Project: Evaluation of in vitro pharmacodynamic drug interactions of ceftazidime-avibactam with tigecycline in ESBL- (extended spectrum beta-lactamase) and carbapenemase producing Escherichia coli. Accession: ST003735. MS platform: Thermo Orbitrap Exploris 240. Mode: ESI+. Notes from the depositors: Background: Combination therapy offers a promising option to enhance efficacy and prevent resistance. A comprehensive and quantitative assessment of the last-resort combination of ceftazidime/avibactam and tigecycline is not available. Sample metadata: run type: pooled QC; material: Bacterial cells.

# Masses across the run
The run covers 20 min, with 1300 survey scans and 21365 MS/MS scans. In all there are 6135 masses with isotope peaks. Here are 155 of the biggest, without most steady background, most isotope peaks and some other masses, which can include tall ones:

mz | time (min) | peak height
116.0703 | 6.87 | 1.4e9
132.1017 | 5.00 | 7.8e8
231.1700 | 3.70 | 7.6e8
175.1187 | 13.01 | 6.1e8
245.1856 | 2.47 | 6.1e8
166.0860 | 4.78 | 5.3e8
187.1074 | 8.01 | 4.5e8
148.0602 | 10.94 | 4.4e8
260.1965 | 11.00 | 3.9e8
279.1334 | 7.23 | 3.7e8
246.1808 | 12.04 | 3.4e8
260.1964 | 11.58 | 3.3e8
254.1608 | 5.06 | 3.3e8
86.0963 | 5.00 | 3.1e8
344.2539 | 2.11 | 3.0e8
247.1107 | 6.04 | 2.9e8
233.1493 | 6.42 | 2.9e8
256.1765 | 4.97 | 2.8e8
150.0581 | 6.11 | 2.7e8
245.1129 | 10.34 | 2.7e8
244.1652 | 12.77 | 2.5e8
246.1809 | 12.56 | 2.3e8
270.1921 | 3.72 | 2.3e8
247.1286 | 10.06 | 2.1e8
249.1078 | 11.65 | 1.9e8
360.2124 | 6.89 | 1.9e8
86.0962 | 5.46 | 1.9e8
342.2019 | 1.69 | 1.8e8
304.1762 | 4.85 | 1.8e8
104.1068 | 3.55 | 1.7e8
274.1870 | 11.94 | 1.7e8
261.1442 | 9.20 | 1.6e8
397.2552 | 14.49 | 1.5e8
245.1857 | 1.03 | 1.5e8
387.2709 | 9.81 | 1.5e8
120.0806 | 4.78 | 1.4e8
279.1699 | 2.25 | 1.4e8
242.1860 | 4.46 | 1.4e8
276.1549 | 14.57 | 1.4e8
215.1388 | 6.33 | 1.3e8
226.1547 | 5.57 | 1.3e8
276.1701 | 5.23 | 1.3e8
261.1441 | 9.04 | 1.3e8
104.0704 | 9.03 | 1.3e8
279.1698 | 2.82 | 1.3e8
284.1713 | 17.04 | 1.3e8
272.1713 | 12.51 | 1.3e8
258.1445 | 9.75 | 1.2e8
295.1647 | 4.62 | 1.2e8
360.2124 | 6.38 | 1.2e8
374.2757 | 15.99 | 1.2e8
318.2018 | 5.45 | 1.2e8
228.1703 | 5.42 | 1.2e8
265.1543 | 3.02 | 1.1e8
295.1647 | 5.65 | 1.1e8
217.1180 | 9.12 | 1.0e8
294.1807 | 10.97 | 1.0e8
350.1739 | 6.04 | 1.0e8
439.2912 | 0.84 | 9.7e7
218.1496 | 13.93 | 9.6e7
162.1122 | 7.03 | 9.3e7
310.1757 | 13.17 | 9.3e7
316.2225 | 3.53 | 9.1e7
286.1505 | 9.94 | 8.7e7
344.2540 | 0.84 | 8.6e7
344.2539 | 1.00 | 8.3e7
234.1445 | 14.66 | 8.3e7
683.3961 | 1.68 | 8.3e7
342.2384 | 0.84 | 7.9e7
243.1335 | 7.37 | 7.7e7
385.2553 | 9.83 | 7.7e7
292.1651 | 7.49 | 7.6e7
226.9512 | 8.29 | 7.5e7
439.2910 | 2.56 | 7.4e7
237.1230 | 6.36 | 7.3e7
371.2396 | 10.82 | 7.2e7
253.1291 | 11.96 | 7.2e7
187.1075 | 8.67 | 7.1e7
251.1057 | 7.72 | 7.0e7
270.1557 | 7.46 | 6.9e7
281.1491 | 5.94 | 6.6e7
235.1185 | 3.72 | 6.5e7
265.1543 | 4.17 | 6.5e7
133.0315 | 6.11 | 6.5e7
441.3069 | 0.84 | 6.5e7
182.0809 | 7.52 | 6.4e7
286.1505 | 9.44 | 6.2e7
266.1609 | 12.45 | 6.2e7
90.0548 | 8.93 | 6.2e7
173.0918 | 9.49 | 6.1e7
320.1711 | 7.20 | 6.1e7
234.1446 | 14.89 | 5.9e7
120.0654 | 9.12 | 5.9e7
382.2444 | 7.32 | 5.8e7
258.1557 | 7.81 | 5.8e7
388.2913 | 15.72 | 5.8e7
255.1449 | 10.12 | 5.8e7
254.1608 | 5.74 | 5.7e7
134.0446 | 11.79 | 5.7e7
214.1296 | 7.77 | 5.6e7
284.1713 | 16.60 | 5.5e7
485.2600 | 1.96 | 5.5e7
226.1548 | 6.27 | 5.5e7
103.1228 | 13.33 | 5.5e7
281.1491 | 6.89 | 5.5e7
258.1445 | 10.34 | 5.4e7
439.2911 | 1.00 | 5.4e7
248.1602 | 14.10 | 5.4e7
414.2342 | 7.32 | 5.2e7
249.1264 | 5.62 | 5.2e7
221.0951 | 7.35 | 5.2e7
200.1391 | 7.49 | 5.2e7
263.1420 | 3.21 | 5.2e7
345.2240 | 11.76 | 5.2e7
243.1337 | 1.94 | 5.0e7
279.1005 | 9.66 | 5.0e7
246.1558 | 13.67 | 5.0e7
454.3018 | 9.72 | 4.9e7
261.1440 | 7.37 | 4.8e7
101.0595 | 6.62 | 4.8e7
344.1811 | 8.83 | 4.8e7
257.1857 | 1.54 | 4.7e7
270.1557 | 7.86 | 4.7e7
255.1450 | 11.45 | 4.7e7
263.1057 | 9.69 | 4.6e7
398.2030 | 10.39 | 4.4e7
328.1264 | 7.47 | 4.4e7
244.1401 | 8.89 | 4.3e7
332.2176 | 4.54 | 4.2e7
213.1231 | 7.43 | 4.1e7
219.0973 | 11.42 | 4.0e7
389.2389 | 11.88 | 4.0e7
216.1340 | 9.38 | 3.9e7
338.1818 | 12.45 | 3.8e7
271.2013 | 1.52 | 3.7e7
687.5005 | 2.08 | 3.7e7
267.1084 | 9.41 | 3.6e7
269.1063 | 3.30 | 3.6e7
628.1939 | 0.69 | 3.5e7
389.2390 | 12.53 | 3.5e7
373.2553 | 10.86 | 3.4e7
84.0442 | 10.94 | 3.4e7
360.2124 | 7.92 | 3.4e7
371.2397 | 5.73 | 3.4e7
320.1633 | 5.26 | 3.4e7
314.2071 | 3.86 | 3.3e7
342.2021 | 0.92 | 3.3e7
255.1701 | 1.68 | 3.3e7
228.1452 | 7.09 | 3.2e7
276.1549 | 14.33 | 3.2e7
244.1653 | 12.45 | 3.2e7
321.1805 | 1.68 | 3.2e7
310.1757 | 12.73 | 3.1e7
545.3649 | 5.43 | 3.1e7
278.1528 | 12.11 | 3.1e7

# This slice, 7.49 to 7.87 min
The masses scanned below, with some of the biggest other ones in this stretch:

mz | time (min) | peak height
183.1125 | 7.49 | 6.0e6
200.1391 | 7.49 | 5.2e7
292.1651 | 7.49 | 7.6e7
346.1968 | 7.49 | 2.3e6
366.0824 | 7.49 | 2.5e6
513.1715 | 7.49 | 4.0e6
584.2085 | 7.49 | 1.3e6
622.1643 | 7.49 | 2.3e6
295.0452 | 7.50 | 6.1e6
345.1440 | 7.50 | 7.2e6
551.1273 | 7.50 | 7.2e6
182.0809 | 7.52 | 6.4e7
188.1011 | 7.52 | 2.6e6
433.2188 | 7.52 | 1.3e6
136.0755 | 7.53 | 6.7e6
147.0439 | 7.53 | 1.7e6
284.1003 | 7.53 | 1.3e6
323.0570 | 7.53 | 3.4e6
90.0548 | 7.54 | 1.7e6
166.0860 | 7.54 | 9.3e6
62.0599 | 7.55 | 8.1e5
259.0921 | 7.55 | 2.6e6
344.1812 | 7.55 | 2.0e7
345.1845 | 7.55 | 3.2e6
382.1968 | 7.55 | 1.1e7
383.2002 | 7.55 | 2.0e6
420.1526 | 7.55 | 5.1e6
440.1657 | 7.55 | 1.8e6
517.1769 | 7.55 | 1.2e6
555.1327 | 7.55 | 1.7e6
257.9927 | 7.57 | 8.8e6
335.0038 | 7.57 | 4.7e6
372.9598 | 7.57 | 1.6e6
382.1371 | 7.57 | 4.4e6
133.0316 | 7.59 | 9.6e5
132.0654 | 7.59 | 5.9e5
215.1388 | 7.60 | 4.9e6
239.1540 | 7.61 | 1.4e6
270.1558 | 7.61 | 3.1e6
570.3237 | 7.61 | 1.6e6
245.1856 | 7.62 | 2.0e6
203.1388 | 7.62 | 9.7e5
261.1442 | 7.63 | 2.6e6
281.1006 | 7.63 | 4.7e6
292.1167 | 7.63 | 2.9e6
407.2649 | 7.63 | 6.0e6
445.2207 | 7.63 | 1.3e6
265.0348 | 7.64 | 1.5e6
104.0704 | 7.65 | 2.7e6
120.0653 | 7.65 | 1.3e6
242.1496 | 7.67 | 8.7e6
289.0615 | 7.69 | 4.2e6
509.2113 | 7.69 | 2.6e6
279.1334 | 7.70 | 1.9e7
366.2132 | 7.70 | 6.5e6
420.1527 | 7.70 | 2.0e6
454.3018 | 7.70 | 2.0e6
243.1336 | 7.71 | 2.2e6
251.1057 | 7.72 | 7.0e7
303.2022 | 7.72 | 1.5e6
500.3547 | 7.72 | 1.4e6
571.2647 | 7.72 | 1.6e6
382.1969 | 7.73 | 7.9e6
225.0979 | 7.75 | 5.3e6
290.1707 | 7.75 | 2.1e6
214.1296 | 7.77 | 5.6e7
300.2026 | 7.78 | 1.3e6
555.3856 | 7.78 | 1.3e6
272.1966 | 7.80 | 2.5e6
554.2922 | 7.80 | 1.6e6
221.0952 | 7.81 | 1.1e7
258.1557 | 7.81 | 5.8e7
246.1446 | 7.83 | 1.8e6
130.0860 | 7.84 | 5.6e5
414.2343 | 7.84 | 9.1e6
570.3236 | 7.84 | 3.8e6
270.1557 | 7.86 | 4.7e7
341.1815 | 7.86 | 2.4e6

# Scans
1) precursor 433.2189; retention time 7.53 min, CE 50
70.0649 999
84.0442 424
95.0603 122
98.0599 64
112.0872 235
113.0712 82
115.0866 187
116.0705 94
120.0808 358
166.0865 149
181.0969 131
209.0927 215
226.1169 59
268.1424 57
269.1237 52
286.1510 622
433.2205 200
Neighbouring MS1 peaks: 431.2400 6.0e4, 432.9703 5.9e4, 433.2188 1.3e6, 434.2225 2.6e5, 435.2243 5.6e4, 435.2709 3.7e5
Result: C20H29N6O5+; most likely C20H28N6O5 as [M+H]+. No structure assigned. Class: Polypeptides.
Chance of each structure for C20H28N6O5 [M+H]+: N=C(N)NCCCC(NC(=O)C1CCC(=O)N1)C(=O)NC(Cc1ccccc1)C(=O)O (in silico) (13%); something else (87%)
Fragment ions: 433.2205 = C20H29N6O5+ (precursor); 286.1510 = C11H20N5O4+ (loss of C9H9NO); 269.1237 = C11H17N4O4+ (loss of C9H12N2O); 209.0927 = C10H13N2O3+; 181.0969 = C9H13N2O2+; 166.0865 = C9H12NO2+; 120.0808 = C8H10N+; 116.0705 = C5H10NO2+; 115.0866 = C5H11N2O+; 113.0712 = C5H9N2O+; 112.0872 = C5H10N3+; 98.0599 = C5H8NO+; 95.0603 = C5H7N2+; 84.0442 = C4H6NO+; 70.0649 = C4H8N+

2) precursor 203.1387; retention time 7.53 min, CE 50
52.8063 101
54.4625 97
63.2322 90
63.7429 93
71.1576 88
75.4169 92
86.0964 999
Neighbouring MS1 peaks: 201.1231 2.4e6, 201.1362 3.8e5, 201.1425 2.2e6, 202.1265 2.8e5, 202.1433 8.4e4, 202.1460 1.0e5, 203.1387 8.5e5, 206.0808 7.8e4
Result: C9H19N2O3+; most likely C9H18N2O3 as [M+H]+. No structure assigned. Class: Carboxylic acids and derivatives. This scan alone may not settle the call.
Chance of each structure for C9H18N2O3 [M+H]+: Ala-Ile, CCC(C)C(NC(=O)C(C)N)C(=O)O (22%); Ala-Leu, CC(C)CC(NC(=O)C(C)N)C(=O)O (4%); something else (74%)
Fragment ions: 86.0964 = C5H12N+ (loss of C4H7NO3)

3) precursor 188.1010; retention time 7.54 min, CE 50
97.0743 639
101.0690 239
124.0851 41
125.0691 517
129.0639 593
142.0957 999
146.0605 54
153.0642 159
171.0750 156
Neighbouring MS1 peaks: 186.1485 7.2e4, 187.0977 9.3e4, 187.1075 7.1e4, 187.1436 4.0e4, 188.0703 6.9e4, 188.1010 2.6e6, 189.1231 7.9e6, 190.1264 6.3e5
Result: Mass differences fit NH3 to 171.0750, H2O + NH3 to 153.0642, CH2O2 to 142.0957. No confident formula. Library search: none.

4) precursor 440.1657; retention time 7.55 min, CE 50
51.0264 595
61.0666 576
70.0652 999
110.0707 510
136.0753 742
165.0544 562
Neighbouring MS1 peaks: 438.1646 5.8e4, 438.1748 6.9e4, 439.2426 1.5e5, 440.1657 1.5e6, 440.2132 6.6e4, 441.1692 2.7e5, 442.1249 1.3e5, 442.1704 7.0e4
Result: Ion formula probably C19H26N3O9+. This scan alone may not settle the call.
Fragment ions: 165.0544 = C9H9O3+; 136.0753 = C8H10NO+; 110.0707 = C5H8N3+; 70.0652 = C4H8N+

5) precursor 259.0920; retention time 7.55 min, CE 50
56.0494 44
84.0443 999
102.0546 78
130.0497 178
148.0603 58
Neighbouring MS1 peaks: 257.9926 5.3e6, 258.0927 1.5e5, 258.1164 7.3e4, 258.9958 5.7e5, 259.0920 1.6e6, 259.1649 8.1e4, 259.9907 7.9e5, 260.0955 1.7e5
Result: [M+H-H2O]+ of C10H16N2O7; a weak lead is Glu-glu, NC(CCC(=O)O)C(=O)NC(CCC(=O)O)C(=O)O or something close to it. Class: Carboxylic acids and derivatives.
Chance of each structure: Glu-glu, NC(CCC(=O)O)C(=O)NC(CCC(=O)O)C(=O)O as [M+H-H2O]+ (33%); PyroGlu-Glu, O=C(O)CCC(NC(=O)C1CCC(=O)N1)C(=O)O as [M+H]+ (17%); .gamma.-Glutamyl-L-glutamic Acid, NC(CCC(=O)NC(CCC(=O)O)C(=O)O)C(=O)O as [M+H-H2O]+ (8%); something else (42%)
Fragment ions: 148.0603 = C5H10NO4+ (loss of C5H5NO2); 130.0497 = C5H8NO3+ (loss of C5H7NO3); 102.0546 = C4H8NO2+ (loss of C6H7NO4); 84.0443 = C4H6NO+ (loss of C6H9NO5); 56.0494 = C3H6N+

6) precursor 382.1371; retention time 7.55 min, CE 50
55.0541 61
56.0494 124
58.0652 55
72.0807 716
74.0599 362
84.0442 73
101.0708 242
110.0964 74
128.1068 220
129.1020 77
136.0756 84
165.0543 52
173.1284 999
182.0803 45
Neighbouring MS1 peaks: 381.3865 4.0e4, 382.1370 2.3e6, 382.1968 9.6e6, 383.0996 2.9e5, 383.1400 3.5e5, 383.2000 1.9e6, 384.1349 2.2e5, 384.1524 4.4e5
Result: [M+K]+ of C15H25N3O6; a weak lead is Pro-Val-Glu, CC(C)C(NC(=O)C1CCCN1)C(=O)NC(CCC(=O)O)C(=O)O or something close to it. Another ion of the same compound would help confirm this. The spectrum may be mixed.
Fragment ions: 182.0803 = C9H12NO3+; 173.1284 = C8H17N2O2+; 165.0543 = C9H9O3+; 136.0756 = C8H10NO+; 129.1020 = C6H13N2O+; 128.1068 = C7H14NO+; 110.0964 = C7H12N+; 101.0708 = C4H9N2O+; 84.0442 = C4H6NO+; 74.0599 = C3H8NO+; 72.0807 = C4H10N+; 58.0652 = C3H8N+; 56.0494 = C3H6N+; 55.0541 = C4H7+

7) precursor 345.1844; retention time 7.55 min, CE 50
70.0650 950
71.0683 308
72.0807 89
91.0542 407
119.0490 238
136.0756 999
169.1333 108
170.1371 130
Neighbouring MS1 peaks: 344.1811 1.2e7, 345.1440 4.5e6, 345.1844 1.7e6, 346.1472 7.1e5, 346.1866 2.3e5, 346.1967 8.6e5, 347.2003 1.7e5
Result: C15H26N3O6+; most likely C15H25N3O6 as [M+H]+. No structure assigned. What was isolated is the M+1 isotope of that ion. The spectrum may be mixed.

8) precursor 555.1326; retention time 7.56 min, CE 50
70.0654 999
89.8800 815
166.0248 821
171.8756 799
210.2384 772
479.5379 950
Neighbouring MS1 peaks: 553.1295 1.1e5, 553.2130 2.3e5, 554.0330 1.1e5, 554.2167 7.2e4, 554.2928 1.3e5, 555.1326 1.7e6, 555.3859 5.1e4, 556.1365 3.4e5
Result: Ion formula probably C20H28KN4O12+. Another ion of the same compound would help confirm this. Some main peaks are unassigned, so the spectrum may be mixed.

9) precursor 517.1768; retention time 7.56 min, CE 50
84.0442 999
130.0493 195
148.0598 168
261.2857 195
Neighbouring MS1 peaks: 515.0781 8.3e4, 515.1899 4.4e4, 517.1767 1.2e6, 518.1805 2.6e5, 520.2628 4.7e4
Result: Ion formula probably C20H29N4O12+.
Chance of each structure: PyroGlu-Glu, O=C(O)CCC(NC(=O)C1CCC(=O)N1)C(=O)O as [2M+H]+ (17%); O=C(O)CCC(NC(=O)C(CCC(=O)O)NC(=O)C(CCC(=O)O)NC(=O)C1CCC(=O)N1)C(=O)O as [M+H]+ (in silico) (10%); something else (73%)
Fragment ions: 148.0598 = C5H10NO4+; 130.0493 = C5H8NO3+; 84.0442 = C4H6NO+

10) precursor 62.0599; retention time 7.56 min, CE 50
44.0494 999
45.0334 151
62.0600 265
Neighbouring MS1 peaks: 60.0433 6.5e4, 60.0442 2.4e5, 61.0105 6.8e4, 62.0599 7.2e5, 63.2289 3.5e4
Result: C2H7NO, seen as [M+H]+; assigned to Ethanolamine, NCCO. Class: Organonitrogen compounds.
Chance of each structure for C2H7NO [M+H]+: Ethanolamine, NCCO (94%); something else (6%)
Fragment ions: 62.0600 = C2H8NO+ (precursor); 45.0334 = C2H5O+ (loss of NH3); 44.0494 = C2H6N+ (loss of H2O)

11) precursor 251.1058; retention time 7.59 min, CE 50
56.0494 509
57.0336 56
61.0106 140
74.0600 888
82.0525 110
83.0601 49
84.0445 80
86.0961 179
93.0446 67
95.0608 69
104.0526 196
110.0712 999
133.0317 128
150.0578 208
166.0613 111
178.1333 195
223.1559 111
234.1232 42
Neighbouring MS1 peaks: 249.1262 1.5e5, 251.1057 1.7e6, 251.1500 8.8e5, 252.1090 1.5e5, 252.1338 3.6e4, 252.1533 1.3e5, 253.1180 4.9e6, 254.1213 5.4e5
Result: [M+H]+ of C9H18N2O4S; probably Thr-Met, CSCCC(NC(=O)C(N)C(C)O)C(=O)O or a near isomer. Class: Carboxylic acids and derivatives.
Fragment ions: 150.0578 = C5H12NO2S+ (loss of C4H7NO2); 133.0317 = C5H9O2S+ (loss of C4H10N2O2); 104.0526 = C4H10NS+ (loss of C5H9NO4); 95.0608 = C5H7N2+; 93.0446 = C5H5N2+; 86.0961 = C5H12N+ (loss of C4H7NO4S); 84.0445 = C4H6NO+ (loss of C5H13NO3S); 83.0601 = C4H7N2+ (loss of C5H12O4S); 74.0600 = C3H8NO+ (loss of C6H11NO3S); 61.0106 = C2H5S+ (loss of C7H14N2O4); 57.0336 = C3H5O+ (loss of C6H14N2O3S); 56.0494 = C3H6N+ (loss of C6H13NO4S)

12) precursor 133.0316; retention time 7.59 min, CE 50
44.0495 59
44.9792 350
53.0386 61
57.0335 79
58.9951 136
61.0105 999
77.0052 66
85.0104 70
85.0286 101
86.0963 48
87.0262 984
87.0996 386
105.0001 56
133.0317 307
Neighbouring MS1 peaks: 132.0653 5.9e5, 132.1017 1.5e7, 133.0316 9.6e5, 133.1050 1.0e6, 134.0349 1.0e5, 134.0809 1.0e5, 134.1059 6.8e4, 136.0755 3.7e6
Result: C5H9O2S+; most likely C5H8O2S as [M+H]+. No structure assigned. The spectrum may be mixed.
Chance of each structure for C5H8O2S [M+H]+: 3-methylsulfanyloxolan-2-one, CSC1CCOC1=O (19%); something else (81%)
Fragment ions: 133.0317 = C5H9O2S+ (precursor); 105.0001 = C3H5O2S+ (loss of C2H4); 87.0262 = C4H7S+ (loss of CH2O2); 85.0286 = C4H5O2+ (loss of CH4S); 85.0104 = C4H5S+ (loss of CH4O2); 77.0052 = C2H5OS+ (loss of C3H4O); 61.0105 = C2H5S+ (loss of C3H4O2); 58.9951 = C2H3S+ (loss of C3H6O2); 57.0335 = C3H5O+ (loss of C2H4OS); 53.0386 = C4H5+ (loss of CH4O2S); 44.9792 = CHS+ (loss of C4H8O2)

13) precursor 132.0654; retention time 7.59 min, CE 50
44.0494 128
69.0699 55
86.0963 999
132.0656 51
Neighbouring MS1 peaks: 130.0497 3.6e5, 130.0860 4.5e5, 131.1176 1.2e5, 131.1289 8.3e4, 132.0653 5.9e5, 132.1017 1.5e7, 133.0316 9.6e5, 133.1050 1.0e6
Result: Ion formula C5H10NO3+; adduct and structure open. Some main peaks are unassigned, so the spectrum may be mixed. The spectrum may be mixed.

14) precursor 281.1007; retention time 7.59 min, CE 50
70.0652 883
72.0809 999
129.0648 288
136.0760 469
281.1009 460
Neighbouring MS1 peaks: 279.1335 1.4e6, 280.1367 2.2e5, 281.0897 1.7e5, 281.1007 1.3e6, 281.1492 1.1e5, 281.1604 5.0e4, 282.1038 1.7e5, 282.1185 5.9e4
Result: C13H14N4NaO2+; most likely C13H14N4O2 as [M+Na]+. No structure assigned. This scan alone may not settle the call.
Chance of each structure for C13H14N4O2 [M+Na]+: 1-[2-(dimethylamino)ethyl]chromeno[3,4-d]triazol-4-one, CN(C)CCn1nnc2c(=O)oc3ccccc3c21 (34%); something else (66%)
Fragment ions: 281.1009 = C13H14N4NaO2+ (precursor); 136.0760 = C8H10NO+ (loss of C5H4N3NaO); 129.0648 = C5H9N2O2+ (loss of C8H5N2Na); 72.0809 = C4H10N+; 70.0652 = C4H8N+

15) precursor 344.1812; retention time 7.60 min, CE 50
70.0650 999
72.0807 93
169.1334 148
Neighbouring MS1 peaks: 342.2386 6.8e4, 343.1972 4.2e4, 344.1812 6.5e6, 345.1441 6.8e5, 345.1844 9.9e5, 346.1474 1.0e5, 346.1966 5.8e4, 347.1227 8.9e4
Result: Elutes with scan 6, and the two masses fit one molecule, C15H25N3O6, as [M+K]+ there and [M+H]+ here. [M+H]+ of C15H25N3O6; probably Pro-Val-Glu, CC(C)C(NC(=O)C1CCCN1)C(=O)NC(CCC(=O)O)C(=O)O or a near isomer.
Fragment ions: 169.1334 = C9H17N2O+ (loss of C6H9NO5); 72.0807 = C4H10N+; 70.0650 = C4H8N+

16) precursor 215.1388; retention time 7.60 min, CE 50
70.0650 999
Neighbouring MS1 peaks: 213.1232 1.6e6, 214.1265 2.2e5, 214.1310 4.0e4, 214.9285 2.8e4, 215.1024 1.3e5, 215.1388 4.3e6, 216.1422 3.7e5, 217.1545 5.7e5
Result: [M+H]+ of C10H18N2O3; probably H-Pro-Val-OH, CC(C)C(NC(=O)C1CCCN1)C(=O)O or a near isomer. Class: Carboxylic acids and derivatives.
Fragment ions: 70.0650 = C4H8N+ (loss of C6H11NO3)

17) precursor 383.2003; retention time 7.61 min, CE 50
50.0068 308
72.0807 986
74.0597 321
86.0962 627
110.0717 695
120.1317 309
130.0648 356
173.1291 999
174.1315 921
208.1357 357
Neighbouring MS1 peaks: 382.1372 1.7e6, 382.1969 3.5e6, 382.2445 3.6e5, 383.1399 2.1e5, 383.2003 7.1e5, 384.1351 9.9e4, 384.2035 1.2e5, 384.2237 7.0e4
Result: C18H28N3O6+; most likely C18H27N3O6 as [M+H]+. No structure assigned. What was isolated is the M+1 isotope of that ion.

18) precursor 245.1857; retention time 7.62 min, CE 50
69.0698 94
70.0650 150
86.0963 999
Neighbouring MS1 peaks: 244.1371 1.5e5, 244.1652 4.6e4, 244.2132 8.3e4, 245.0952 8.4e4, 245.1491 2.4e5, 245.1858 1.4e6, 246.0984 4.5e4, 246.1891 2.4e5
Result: [M+H]+ of C12H24N2O3; a weak lead is H-Leu-Ile-OH, CCC(C)C(NC(=O)C(N)CC(C)C)C(=O)O or something close to it. Class: Carboxylic acids and derivatives.
Fragment ions: 86.0963 = C5H12N+ (loss of C7H13NO3); 70.0650 = C4H8N+ (loss of C8H17NO3); 69.0698 = C5H9+ (loss of C7H16N2O3)

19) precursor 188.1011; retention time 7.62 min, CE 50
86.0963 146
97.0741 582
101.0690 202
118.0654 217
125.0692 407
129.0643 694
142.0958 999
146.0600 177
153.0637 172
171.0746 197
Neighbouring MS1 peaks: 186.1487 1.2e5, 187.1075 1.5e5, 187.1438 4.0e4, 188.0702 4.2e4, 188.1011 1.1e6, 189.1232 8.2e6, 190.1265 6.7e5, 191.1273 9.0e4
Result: Mass differences fit NH3 to 171.0746, H2O + NH3 to 153.0637, CH2O2 to 142.0958. Low-mass fragments fit 86.0963 C5H12N+. No confident formula. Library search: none.

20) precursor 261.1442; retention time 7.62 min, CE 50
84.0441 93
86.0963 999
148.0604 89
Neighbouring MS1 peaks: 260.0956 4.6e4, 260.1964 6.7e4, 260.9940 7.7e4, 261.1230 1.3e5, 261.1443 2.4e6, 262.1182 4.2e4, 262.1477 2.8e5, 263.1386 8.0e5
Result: [M+H]+ of C11H20N2O5; probably Leu-Glu, CC(C)CC(N)C(=O)NC(CCC(=O)O)C(=O)O or a near isomer. Class: Carboxylic acids and derivatives.
Fragment ions: 148.0604 = C5H10NO4+ (loss of C6H11NO); 86.0963 = C5H12N+ (loss of C6H9NO5); 84.0441 = C4H6NO+ (loss of C7H15NO4)

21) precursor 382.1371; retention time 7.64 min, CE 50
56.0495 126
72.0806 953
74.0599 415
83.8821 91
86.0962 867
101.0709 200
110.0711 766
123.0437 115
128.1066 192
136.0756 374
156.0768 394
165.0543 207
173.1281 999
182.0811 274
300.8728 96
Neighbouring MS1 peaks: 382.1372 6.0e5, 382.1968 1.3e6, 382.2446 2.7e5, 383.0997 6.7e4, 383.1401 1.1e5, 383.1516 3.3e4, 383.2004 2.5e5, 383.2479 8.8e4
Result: Appears at about the same time as scan 15, and the two masses fit one molecule, C15H25N3O6, as [M+H]+ there and [M+K]+ here. [M+K]+ of C15H25N3O6; a weak lead is Pro-Val-Glu, CC(C)C(NC(=O)C1CCCN1)C(=O)NC(CCC(=O)O)C(=O)O or something close to it. Another ion of the same compound would help confirm this. The spectrum may be mixed.
Fragment ions: 182.0811 = C9H12NO3+; 173.1281 = C8H17N2O2+; 165.0543 = C9H9O3+; 156.0768 = C6H10N3O2+; 136.0756 = C8H10NO+; 128.1066 = C7H14NO+; 123.0437 = C7H7O2+; 110.0711 = C5H8N3+; 101.0709 = C4H9N2O+; 86.0962 = C5H12N+; 74.0599 = C3H8NO+; 72.0806 = C4H10N+; 56.0495 = C3H6N+

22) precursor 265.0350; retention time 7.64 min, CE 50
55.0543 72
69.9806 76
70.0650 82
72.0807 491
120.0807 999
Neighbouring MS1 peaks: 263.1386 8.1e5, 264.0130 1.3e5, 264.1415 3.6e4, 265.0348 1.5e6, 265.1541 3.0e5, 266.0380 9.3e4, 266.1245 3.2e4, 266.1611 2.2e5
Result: Low-mass fragments fit 55.0543 C4H7+. No confident formula. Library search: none.

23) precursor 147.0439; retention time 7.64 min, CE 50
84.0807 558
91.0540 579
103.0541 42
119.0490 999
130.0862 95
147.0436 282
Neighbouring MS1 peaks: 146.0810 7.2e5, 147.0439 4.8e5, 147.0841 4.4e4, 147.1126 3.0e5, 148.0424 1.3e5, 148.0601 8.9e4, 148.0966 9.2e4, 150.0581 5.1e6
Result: Mass differences fit CO to 119.0490. Low-mass fragments fit 91.0540 C7H7+, 84.0807 C5H10N+. Commonly read as 91.0540 (benzyl or tropylium), 84.0807 (lysine or pipecolate immonium), though other structures fit. No confident formula. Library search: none.

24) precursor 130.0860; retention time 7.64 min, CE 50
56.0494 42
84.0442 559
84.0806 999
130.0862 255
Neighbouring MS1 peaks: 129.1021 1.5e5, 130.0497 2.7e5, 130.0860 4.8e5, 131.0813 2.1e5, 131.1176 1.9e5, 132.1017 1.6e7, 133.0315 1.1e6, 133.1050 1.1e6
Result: Tentatively Pipecolic acid, O=C(O)C1CCCCN1 (C6H11NO2, [M+H]+). Class: Carboxylic acids and derivatives.
Chance of each structure for C6H11NO2 [M+H]+: Pipecolic acid, O=C(O)C1CCCCN1 (70%); something else (30%)
Fragment ions: 130.0862 = C6H12NO2+ (precursor); 84.0806 = C5H10N+ (loss of CH2O2); 84.0442 = C4H6NO+ (loss of C2H6O); 56.0494 = C3H6N+ (loss of C3H6O2)

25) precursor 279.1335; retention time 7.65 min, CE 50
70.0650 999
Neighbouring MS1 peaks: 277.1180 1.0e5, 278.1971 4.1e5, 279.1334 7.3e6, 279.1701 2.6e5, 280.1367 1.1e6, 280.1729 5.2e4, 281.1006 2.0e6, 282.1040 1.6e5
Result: C14H19N2O4+; most likely C14H18N2O4 as [M+H]+. No structure assigned. Class: Carboxylic acids and derivatives.
Chance of each structure for C14H18N2O4 [M+H]+: prolyltyrosine, O=C(O)C(Cc1ccc(O)cc1)NC(=O)C1CCCN1 (11%); something else (89%)
Fragment ions: 70.0650 = C4H8N+

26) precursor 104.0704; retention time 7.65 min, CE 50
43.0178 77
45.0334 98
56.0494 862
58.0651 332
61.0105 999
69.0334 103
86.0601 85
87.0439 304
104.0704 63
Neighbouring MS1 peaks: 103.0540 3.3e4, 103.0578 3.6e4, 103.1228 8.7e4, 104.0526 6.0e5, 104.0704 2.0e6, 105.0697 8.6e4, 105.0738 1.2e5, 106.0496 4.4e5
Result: C4H10NO2+; most likely C4H9NO2 as [M+H]+. No structure assigned.
Chance of each structure for C4H9NO2 [M+H]+: (3-aminooxetan-3-yl)methanol, NC1(CO)COC1 (11%); something else (89%)
Fragment ions: 104.0704 = C4H10NO2+ (precursor); 87.0439 = C4H7O2+ (loss of NH3); 86.0601 = C4H8NO+ (loss of H2O); 69.0334 = C4H5O+ (loss of H2O + NH3); 58.0651 = C3H8N+ (loss of CH2O2); 56.0494 = C3H6N+ (loss of CH4O2); 45.0334 = C2H5O+ (loss of C2H5NO); 43.0178 = C2H3O+ (loss of C2H7NO)

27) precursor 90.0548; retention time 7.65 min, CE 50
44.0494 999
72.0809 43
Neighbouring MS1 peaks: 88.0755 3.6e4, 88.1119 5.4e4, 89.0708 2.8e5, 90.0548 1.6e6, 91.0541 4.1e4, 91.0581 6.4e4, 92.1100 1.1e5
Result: Tentatively Alanine, CC(N)C(=O)O (C3H7NO2, [M+H]+). Class: Carboxylic acids and derivatives.
Chance of each structure for C3H7NO2 [M+H]+: Alanine, CC(N)C(=O)O (51%); Sarcosine, CNCC(=O)O (13%); something else (36%)
Fragment ions: 44.0494 = C2H6N+ (loss of CH2O2)

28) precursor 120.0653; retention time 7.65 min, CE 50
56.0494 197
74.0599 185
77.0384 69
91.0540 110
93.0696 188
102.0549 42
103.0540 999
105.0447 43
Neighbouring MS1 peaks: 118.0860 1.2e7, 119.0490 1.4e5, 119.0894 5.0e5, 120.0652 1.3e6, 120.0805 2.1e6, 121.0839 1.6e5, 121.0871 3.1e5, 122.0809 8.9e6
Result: Ion formula C4H10NO3+; adduct and structure open. The spectrum may be mixed.

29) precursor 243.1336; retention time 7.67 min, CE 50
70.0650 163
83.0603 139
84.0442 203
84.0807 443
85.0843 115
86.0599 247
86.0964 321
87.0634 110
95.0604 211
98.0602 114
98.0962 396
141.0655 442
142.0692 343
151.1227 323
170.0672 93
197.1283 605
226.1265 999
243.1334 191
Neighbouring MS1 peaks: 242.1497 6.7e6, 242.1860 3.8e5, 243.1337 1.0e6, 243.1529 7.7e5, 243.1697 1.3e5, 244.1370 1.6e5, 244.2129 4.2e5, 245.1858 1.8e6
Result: C11H19N2O4+; most likely C11H18N2O4 as [M+H]+. No structure assigned. Class: Carboxylic acids and derivatives.
Fragment ions: 243.1334 = C11H19N2O4+ (precursor); 197.1283 = C10H17N2O2+ (loss of CH2O2); 151.1227 = C9H15N2+ (loss of C2H4O4); 141.0655 = C6H9N2O2+ (loss of C5H10O2); 98.0962 = C6H12N+ (loss of C5H7NO4); 98.0602 = C5H8NO+ (loss of C6H11NO3); 95.0604 = C5H7N2+ (loss of C6H12O4); 86.0964 = C5H12N+ (loss of C6H7NO4); 86.0599 = C4H8NO+ (loss of C7H11NO3); 84.0807 = C5H10N+ (loss of C6H9NO4); 84.0442 = C4H6NO+ (loss of C7H13NO3); 83.0603 = C4H7N2+ (loss of C7H12O4); 70.0650 = C4H8N+ (loss of C7H11NO4)

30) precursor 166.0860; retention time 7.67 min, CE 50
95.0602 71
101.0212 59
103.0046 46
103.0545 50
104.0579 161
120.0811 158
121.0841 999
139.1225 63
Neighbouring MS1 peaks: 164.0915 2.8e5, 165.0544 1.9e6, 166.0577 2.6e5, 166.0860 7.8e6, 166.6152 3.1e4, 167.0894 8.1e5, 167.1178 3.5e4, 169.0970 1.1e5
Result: Ion formula C9H12NO2+; adduct and structure open. Some main peaks are unassigned, so the spectrum may be mixed.

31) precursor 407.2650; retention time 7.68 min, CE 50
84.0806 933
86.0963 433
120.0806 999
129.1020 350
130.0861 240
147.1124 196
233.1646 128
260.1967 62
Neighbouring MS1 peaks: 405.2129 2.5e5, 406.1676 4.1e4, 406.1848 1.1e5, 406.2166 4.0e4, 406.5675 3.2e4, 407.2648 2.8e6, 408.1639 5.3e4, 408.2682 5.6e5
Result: [M+H]+ of C21H34N4O4; a weak lead is phenylalanylleucyllysine, CC(C)CC(NC(=O)C(N)Cc1ccccc1)C(=O)NC(CCCCN)C(=O)O or something close to it. Class: Polypeptides.
Fragment ions: 260.1967 = C12H26N3O3+ (loss of C9H9NO); 233.1646 = C14H21N2O+ (loss of C7H14N2O3); 147.1124 = C6H15N2O2+; 130.0861 = C6H12NO2+; 129.1020 = C6H13N2O+; 120.0806 = C8H10N+; 86.0963 = C5H12N+; 84.0806 = C5H10N+

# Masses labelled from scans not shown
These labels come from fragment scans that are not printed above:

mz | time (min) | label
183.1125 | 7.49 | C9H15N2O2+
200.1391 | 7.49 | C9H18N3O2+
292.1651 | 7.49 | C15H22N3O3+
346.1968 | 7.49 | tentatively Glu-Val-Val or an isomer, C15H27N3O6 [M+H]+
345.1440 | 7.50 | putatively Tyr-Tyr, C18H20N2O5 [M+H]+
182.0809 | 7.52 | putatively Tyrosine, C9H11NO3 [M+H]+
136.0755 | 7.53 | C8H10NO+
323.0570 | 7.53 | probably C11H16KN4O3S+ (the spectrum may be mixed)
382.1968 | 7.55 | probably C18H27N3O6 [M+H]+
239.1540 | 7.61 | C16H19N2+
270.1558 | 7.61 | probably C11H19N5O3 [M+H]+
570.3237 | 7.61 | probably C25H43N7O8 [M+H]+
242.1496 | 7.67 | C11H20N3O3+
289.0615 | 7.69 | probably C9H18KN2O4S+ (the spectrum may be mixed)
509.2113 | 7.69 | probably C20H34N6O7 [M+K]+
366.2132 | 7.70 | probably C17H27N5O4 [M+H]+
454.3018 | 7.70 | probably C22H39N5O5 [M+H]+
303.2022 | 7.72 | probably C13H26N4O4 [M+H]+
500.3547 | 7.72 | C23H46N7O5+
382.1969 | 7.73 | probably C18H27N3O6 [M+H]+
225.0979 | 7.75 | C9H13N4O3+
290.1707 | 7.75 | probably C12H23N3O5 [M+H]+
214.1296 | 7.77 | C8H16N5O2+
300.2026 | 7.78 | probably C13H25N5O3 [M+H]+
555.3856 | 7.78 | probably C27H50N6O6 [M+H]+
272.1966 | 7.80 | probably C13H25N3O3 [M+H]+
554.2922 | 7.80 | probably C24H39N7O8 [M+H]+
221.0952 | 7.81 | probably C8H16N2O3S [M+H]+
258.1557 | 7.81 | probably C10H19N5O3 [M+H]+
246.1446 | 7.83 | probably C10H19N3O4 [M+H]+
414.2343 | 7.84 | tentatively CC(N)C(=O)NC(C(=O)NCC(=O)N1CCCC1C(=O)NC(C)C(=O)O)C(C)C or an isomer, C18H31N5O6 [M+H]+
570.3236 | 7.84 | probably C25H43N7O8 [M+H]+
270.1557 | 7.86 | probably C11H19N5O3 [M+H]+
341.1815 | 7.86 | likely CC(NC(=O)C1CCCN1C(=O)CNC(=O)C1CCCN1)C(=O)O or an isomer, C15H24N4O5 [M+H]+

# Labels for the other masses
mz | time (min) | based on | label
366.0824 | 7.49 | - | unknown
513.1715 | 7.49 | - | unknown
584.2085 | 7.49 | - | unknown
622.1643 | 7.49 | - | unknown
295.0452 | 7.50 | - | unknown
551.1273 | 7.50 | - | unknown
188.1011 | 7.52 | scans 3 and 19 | unknown
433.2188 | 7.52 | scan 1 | probably C20H28N6O5 [M+H]+
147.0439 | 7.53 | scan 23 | unknown
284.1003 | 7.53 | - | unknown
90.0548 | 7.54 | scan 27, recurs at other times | tentatively Alanine, C3H7NO2 [M+H]+ (perhaps background, or a peak's tail)
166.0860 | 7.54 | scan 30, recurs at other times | probably C9H12NO2+ (the spectrum may be mixed) (perhaps background, or a peak's tail)
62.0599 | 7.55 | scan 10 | Ethanolamine, C2H7NO [M+H]+
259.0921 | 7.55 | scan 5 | tentatively Glu-glu or an isomer, C10H16N2O7 [M+H-H2O]+
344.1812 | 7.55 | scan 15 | likely Pro-Val-Glu or an isomer, C15H25N3O6 [M+H]+
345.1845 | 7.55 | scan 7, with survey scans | probably an isotope peak of 344.1812
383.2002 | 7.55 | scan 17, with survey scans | probably an isotope peak of 382.1968
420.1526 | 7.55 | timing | probably [M+K]+ of the molecule that gives 382.1968 (C18H27N3O6)
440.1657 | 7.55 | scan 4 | tentatively C19H26N3O9+
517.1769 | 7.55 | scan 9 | tentatively C20H29N4O12+
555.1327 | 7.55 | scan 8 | tentatively C20H28KN4O12+ (the spectrum may be mixed)
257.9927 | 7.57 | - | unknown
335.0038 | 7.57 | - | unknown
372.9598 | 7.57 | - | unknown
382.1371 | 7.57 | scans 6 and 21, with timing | probably [M+K]+ of the molecule that gives 344.1812 (likely Pro-Val-Glu or an isomer)
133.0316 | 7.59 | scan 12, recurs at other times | probably C5H8O2S [M+H]+ (the spectrum may be mixed) (perhaps background, or a peak's tail)
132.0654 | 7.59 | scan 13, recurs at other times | probably C5H10NO3+ (the spectrum may be mixed) (perhaps background, or a peak's tail)
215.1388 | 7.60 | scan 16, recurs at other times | likely H-Pro-Val-OH or an isomer, C10H18N2O3 [M+H]+ (perhaps background, or a peak's tail)
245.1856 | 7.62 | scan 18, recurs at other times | tentatively H-Leu-Ile-OH or an isomer, C12H24N2O3 [M+H]+ (perhaps background, or a peak's tail)
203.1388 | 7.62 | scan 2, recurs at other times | probably C9H18N2O3 [M+H]+ (perhaps background, or a peak's tail)
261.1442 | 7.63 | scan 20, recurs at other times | likely Leu-Glu or an isomer, C11H20N2O5 [M+H]+ (perhaps background, or a peak's tail)
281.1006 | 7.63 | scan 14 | probably C13H14N4O2 [M+Na]+
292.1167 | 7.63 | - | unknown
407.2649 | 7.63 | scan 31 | tentatively phenylalanylleucyllysine or an isomer, C21H34N4O4 [M+H]+
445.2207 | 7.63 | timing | probably [M+K]+ of the molecule that gives 407.2649 (tentatively phenylalanylleucyllysine or an isomer)
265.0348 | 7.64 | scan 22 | unknown
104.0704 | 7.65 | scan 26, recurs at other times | probably C4H9NO2 [M+H]+ (perhaps background, or a peak's tail)
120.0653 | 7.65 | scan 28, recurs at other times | probably C4H10NO3+ (the spectrum may be mixed) (perhaps background, or a peak's tail)
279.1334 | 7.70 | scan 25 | probably C14H18N2O4 [M+H]+
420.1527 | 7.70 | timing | probably [M+K]+ of the molecule that gives 382.1969 (C18H27N3O6)
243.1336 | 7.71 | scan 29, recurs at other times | probably C11H18N2O4 [M+H]+ (perhaps background, or a peak's tail)
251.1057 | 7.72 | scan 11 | likely Thr-Met or an isomer, C9H18N2O4S [M+H]+
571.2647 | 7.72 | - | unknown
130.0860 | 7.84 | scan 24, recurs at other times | tentatively Pipecolic acid, C6H11NO2 [M+H]+ (perhaps background, or a peak's tail)

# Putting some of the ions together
- At 7.55 min, 2 masses probably come from one molecule, likely Pro-Val-Glu or an isomer (C15H25N3O6): 344.1812 [M+H]+ and 382.1371 [M+K]+.
- At 7.55 min, 2 masses probably come from one molecule, C18H27N3O6: 382.1968 [M+H]+ and 420.1526 [M+K]+.
- At 7.63 min, 2 masses probably come from one molecule, tentatively phenylalanylleucyllysine or an isomer (C21H34N4O4): 407.2649 [M+H]+ and 445.2207 [M+K]+.
- At 7.73 min, 2 masses probably come from one molecule, C18H27N3O6: 382.1969 [M+H]+ and 420.1527 [M+K]+.